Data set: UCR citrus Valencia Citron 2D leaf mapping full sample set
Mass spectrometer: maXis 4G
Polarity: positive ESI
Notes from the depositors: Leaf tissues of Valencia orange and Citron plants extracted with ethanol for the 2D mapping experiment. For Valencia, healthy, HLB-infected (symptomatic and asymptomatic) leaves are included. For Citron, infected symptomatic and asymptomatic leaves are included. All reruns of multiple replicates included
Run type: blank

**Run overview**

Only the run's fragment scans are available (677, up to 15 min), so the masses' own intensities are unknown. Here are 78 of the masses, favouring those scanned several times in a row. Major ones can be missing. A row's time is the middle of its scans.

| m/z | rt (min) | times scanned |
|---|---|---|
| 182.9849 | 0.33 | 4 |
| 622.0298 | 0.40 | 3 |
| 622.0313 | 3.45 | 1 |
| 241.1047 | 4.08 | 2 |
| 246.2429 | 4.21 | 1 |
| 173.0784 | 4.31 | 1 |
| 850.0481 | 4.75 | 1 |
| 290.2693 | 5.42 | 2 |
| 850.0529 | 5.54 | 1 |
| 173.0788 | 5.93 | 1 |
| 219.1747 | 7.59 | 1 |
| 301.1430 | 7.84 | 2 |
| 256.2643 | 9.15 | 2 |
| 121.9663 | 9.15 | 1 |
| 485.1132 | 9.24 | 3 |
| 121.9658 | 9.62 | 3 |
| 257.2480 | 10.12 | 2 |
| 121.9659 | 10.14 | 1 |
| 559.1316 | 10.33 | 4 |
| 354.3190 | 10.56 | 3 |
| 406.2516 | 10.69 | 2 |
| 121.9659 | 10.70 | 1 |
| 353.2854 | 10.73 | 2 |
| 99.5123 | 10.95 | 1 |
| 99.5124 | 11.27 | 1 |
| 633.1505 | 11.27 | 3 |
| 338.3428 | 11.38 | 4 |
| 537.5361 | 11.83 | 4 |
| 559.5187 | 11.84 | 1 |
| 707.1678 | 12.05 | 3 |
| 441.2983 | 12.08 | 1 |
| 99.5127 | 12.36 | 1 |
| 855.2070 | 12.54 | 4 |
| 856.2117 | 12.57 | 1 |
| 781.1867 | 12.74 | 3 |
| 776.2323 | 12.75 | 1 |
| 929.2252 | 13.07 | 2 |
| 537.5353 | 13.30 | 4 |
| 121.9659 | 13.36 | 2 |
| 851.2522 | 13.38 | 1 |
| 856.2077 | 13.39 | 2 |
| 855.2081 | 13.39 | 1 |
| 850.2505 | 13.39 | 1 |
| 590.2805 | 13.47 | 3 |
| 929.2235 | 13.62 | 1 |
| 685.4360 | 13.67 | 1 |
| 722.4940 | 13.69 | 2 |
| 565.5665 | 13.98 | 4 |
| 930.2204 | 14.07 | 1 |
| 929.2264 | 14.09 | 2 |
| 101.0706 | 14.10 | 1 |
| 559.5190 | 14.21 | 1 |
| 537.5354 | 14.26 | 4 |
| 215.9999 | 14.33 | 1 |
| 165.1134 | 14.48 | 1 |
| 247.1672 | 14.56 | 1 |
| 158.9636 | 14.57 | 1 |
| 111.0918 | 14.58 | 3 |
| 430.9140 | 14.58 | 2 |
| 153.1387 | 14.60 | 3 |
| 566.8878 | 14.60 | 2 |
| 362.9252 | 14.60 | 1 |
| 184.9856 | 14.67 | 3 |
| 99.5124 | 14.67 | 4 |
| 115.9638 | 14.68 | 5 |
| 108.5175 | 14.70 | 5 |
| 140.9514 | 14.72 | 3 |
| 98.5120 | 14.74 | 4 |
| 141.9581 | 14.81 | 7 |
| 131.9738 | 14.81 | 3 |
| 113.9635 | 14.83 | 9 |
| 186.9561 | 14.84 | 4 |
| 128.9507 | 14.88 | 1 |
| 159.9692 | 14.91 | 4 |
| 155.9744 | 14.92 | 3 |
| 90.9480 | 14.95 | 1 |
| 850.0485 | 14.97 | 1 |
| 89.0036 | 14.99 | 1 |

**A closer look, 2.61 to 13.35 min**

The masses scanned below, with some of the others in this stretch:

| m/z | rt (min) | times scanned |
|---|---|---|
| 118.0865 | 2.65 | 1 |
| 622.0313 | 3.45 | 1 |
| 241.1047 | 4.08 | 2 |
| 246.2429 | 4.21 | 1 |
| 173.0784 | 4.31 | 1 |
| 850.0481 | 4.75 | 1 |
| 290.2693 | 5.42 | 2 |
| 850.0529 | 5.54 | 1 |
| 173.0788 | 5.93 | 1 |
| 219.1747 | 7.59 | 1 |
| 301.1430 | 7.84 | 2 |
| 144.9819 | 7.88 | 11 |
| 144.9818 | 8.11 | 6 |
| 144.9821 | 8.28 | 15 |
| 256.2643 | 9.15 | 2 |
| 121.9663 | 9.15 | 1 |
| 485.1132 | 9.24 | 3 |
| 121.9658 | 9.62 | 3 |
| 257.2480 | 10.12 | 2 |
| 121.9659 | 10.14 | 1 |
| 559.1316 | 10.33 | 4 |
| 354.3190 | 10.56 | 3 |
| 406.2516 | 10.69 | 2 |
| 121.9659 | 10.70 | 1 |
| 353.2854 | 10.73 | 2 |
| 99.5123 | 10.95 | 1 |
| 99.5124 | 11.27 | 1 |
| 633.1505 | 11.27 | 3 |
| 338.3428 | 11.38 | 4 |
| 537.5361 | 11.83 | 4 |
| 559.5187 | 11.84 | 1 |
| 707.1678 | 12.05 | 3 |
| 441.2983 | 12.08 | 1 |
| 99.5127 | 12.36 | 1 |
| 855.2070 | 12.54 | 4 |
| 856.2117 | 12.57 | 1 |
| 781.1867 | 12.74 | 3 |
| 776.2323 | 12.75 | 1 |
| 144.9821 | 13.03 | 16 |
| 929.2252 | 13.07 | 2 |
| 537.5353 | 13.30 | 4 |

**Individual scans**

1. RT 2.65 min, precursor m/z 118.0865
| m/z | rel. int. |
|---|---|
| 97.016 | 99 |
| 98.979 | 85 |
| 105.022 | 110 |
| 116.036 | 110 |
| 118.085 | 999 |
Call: Tentative composition C5H12NO2+.

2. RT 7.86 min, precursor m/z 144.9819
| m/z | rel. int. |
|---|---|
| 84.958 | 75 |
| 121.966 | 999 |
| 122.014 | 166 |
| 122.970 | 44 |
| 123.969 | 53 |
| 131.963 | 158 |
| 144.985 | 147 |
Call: Tentative composition C5H2N2NaS+. A better scan would help confirm this. Much of the strong signal is not assigned to this ion.

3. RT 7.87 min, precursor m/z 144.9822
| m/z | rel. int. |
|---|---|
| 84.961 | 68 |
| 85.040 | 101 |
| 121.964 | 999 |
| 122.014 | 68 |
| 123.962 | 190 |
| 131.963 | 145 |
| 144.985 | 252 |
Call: Reads as inorganic or metal-containing ion. Confidence 0.80.

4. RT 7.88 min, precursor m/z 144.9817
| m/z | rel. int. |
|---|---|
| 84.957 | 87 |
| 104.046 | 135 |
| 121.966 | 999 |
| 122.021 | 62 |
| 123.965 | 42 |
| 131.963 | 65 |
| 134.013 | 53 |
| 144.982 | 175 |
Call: Reads as inorganic or metal-containing ion. Confidence 0.80.

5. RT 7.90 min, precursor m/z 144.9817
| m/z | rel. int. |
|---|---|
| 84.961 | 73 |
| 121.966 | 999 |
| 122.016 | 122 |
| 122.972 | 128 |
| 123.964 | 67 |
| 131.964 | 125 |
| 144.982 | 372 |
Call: Reads as inorganic or metal-containing ion. Confidence 0.80.

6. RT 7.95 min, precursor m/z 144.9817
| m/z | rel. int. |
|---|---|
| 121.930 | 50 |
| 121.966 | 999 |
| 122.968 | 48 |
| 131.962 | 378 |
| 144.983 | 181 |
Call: Reads as inorganic or metal-containing ion. Confidence 0.80.

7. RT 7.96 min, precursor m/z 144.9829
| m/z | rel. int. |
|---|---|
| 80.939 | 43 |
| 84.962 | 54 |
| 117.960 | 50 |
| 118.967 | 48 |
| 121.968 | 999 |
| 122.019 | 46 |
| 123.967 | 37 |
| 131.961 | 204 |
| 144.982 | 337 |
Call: Tentative composition C5H2N2NaS+. A better scan would help confirm this. Much of the strong signal is not assigned to this ion.

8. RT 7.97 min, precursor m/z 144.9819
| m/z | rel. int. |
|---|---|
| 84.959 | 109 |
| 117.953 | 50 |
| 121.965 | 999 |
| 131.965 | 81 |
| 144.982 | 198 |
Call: Tentative composition C5H2N2NaS+. A better scan would help confirm this. Much of the strong signal is not assigned to this ion.

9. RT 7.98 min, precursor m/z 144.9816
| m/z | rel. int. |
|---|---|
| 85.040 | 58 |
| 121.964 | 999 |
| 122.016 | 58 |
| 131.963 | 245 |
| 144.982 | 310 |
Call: Tentative composition C2H7ClO3P+. A better scan would help confirm this. Much of the strong signal is not assigned to this ion.

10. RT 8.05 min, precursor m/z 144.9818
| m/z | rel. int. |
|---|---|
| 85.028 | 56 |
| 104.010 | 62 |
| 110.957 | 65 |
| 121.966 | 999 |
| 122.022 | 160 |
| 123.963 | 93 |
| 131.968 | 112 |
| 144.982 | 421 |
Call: Reads as inorganic or metal-containing ion. Confidence 0.80.

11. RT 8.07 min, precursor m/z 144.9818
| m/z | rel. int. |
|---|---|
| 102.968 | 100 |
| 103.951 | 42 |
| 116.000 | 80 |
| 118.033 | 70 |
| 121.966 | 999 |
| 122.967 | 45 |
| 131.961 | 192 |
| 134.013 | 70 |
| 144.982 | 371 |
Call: Reads as inorganic or metal-containing ion. Confidence 0.80.

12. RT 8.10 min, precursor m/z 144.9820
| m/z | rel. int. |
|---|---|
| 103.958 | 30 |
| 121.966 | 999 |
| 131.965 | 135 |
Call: Tentative composition C5H2N2NaS+. A better scan would help confirm this. Much of the strong signal is not assigned to this ion.

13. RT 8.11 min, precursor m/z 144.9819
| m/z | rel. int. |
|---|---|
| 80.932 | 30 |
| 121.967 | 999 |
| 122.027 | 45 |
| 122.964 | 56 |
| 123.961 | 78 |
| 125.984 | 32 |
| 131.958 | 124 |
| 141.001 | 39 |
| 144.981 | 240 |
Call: Reads as inorganic or metal-containing ion. Confidence 0.80.

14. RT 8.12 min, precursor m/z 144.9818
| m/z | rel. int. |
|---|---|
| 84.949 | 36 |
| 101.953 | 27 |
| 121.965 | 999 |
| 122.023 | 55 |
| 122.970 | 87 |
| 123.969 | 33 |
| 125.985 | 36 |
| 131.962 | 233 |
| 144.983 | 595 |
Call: Reads as inorganic or metal-containing ion. Confidence 0.80.

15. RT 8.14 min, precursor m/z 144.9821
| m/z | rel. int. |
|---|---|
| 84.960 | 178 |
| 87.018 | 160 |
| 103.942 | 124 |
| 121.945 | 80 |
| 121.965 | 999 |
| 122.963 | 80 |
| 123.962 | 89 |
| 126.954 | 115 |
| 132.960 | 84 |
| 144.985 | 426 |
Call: Precursor loses C2H4O2 to 84.960. Tentative composition C2H7ClO3P+. A better scan would help confirm this. Much of the strong signal is not assigned to this ion.

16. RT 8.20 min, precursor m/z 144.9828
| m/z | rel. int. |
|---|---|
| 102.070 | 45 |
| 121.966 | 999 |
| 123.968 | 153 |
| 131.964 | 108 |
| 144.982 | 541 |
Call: Tentative composition C5H2N2NaS+. A better scan would help confirm this. Much of the strong signal is not assigned to this ion.

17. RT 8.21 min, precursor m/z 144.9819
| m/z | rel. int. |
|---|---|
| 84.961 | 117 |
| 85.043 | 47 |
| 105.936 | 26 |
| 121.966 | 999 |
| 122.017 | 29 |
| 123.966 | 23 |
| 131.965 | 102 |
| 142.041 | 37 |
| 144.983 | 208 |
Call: Tentative composition C5H2N2NaS+. A better scan would help confirm this. Much of the strong signal is not assigned to this ion.

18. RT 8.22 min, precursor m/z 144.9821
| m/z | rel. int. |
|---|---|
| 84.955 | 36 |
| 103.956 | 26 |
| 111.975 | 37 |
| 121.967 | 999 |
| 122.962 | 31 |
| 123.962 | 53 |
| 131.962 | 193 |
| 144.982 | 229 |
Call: Reads as inorganic or metal-containing ion. Confidence 0.80.

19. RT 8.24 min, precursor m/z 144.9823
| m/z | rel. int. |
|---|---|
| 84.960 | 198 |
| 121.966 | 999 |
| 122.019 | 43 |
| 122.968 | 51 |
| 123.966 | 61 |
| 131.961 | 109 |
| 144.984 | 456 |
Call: Tentative composition C5H2N2NaS+. A better scan would help confirm this. Much of the strong signal is not assigned to this ion.

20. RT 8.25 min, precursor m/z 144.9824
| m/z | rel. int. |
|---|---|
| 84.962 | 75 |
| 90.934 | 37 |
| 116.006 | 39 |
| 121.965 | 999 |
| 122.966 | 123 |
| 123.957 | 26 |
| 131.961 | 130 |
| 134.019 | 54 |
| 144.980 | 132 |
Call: Reads as inorganic or metal-containing ion. Confidence 0.80.

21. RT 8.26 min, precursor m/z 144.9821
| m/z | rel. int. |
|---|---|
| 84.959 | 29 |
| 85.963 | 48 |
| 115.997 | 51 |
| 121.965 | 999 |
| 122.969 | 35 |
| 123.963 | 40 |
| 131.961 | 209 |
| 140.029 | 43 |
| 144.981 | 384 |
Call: Reads as inorganic or metal-containing ion. Confidence 0.80.

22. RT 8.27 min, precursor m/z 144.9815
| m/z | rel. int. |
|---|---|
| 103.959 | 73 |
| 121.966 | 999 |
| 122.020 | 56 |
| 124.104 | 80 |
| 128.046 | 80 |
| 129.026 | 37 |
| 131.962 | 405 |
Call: Reads as inorganic or metal-containing ion. Confidence 0.80.

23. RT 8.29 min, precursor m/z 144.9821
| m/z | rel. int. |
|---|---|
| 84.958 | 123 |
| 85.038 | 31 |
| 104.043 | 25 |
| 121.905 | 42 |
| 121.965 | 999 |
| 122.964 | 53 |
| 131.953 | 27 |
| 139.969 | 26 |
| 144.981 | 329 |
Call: Reads as inorganic or metal-containing ion. Confidence 0.80.

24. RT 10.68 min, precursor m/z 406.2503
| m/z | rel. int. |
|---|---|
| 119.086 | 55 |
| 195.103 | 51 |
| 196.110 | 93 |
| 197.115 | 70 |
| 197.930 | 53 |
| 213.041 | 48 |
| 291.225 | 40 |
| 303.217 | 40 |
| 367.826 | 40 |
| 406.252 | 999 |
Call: Ion formula C30H32N+; adduct and structure open. A better scan would help confirm this.

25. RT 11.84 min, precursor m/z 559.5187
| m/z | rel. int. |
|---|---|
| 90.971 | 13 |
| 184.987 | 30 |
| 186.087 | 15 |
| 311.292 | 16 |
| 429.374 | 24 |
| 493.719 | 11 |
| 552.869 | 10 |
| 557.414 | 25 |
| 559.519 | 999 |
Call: Ion formula C34H68N2NaO2+; adduct and structure open. Another ion of the same compound would help confirm this.

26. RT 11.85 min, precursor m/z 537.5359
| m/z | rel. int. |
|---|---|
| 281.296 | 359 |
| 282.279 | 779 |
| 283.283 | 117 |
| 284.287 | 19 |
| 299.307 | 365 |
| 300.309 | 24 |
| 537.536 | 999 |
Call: [M+H]+ of C34H68N2O2; a weak lead is N-[2-(hexadecanoylamino)ethyl]hexadecanamide, CCCCCCCCCCCCCCCC(=O)NCCNC(=O)CCCCCCCCCCCCCCC or something close to it. Confidence 0.69. Class: Fatty Acyls. A better scan would help confirm this.

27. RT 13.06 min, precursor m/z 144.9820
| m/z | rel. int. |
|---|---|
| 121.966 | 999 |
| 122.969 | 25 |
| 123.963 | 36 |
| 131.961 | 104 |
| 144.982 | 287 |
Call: Reads as inorganic or metal-containing ion. Confidence 0.80.

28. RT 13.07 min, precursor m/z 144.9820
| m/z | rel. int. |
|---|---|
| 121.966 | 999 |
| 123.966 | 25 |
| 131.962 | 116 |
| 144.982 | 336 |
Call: Reads as inorganic or metal-containing ion. Confidence 0.80.

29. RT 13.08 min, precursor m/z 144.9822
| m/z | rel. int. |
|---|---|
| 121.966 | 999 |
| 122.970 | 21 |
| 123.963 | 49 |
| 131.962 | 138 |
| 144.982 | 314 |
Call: Reads as inorganic or metal-containing ion. Confidence 0.80.

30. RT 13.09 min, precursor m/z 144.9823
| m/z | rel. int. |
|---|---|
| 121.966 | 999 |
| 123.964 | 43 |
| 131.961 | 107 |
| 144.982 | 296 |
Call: Reads as inorganic or metal-containing ion. Confidence 0.80.

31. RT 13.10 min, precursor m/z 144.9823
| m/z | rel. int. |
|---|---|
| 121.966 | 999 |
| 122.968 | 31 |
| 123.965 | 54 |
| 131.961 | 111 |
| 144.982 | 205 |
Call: Reads as inorganic or metal-containing ion. Confidence 0.80.

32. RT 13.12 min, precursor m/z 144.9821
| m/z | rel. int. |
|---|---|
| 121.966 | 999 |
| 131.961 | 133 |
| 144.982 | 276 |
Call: Reads as inorganic or metal-containing ion. Confidence 0.80.

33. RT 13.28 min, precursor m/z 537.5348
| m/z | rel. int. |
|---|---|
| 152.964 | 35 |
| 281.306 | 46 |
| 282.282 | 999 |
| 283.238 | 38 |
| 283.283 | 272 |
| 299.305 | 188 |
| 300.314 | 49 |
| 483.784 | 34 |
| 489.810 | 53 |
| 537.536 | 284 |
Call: Ion formula C34H69N2O2+; adduct and structure open. A better scan would help confirm this.

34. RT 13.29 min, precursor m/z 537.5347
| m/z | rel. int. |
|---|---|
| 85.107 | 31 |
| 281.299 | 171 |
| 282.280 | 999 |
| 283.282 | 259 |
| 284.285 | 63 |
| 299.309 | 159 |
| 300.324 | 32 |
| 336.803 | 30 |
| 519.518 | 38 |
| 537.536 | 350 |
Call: [M+H]+ of C34H68N2O2; a weak lead is N-[2-(hexadecanoylamino)ethyl]hexadecanamide, CCCCCCCCCCCCCCCC(=O)NCCNC(=O)CCCCCCCCCCCCCCC or something close to it. Confidence 0.67. Class: Fatty Acyls. A better scan would help confirm this.

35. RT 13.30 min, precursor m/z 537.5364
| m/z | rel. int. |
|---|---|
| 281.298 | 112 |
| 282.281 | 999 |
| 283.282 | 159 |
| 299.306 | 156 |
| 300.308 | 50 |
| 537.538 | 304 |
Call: Tentative composition C34H69N2O2+. A better scan would help confirm this.

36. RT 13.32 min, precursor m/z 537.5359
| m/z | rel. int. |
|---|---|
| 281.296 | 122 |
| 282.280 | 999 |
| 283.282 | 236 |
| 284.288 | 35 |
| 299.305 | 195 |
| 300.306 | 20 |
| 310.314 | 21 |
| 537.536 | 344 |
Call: Peaks explained: 299.305 C18H39N2O+, 282.280 C18H36NO+, 281.296 C18H37N2+. [M+H]+ of C34H68N2O2; a weak lead is N-[2-(hexadecanoylamino)ethyl]hexadecanamide, CCCCCCCCCCCCCCCC(=O)NCCNC(=O)CCCCCCCCCCCCCCC or something close to it. Confidence 0.68.

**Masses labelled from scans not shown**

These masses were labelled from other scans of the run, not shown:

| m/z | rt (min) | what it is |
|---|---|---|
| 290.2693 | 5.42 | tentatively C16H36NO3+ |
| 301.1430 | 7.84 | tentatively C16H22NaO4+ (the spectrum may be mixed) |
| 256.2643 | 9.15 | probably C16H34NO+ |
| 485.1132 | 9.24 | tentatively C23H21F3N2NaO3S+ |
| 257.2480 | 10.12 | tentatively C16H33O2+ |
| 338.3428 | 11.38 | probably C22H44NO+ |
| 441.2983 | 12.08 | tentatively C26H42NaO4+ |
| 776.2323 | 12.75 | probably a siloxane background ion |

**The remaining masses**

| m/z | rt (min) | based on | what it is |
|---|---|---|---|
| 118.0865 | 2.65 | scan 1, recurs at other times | tentatively C5H12NO2+ (perhaps background, or a peak's tail) |
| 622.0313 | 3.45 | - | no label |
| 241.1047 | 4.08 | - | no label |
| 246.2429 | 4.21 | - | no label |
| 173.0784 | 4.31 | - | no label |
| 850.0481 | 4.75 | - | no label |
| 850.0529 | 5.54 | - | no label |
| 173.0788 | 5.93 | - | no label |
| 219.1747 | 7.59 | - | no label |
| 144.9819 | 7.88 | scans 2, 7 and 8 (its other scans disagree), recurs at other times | tentatively C5H2N2NaS+ (the spectrum may be mixed) (perhaps background, or a peak's tail) |
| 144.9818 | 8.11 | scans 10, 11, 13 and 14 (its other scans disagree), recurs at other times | probably an inorganic or metal-containing ion (perhaps background, or a peak's tail) |
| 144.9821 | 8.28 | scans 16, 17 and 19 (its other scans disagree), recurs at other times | tentatively C5H2N2NaS+ (the spectrum may be mixed) (perhaps background, or a peak's tail) |
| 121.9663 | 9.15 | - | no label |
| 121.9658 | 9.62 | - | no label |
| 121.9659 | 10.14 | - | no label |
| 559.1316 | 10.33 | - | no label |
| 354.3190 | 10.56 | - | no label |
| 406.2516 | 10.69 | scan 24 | probably C30H32N+ |
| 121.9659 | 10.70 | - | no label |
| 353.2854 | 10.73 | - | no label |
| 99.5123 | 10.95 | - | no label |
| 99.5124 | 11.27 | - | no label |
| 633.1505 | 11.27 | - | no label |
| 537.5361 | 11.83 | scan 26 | tentatively N-[2-(hexadecanoylamino)ethyl]hexadecanamide or an isomer, C34H68N2O2 [M+H]+, usually a lab contaminant |
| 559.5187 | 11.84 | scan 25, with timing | probably [M+Na]+ of the molecule that gives 537.5361 (tentatively N-[2-(hexadecanoylamino)ethyl]hexadecanamide or an isomer), usually a lab contaminant |
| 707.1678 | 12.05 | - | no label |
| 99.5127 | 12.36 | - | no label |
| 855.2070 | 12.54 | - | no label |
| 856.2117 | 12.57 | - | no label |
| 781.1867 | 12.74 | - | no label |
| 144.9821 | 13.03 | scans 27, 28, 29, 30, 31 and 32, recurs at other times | probably an inorganic or metal-containing ion (perhaps background, or a peak's tail) |
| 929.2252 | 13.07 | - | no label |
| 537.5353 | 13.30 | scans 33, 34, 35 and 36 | tentatively N-[2-(hexadecanoylamino)ethyl]hexadecanamide or an isomer, C34H68N2O2 [M+H]+, usually a lab contaminant |

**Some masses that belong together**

- At 11.83 min, 2 masses probably come from one molecule, tentatively N-[2-(hexadecanoylamino)ethyl]hexadecanamide or an isomer (C34H68N2O2), usually a lab contaminant: 537.5361 [M+H]+ and 559.5187 [M+Na]+.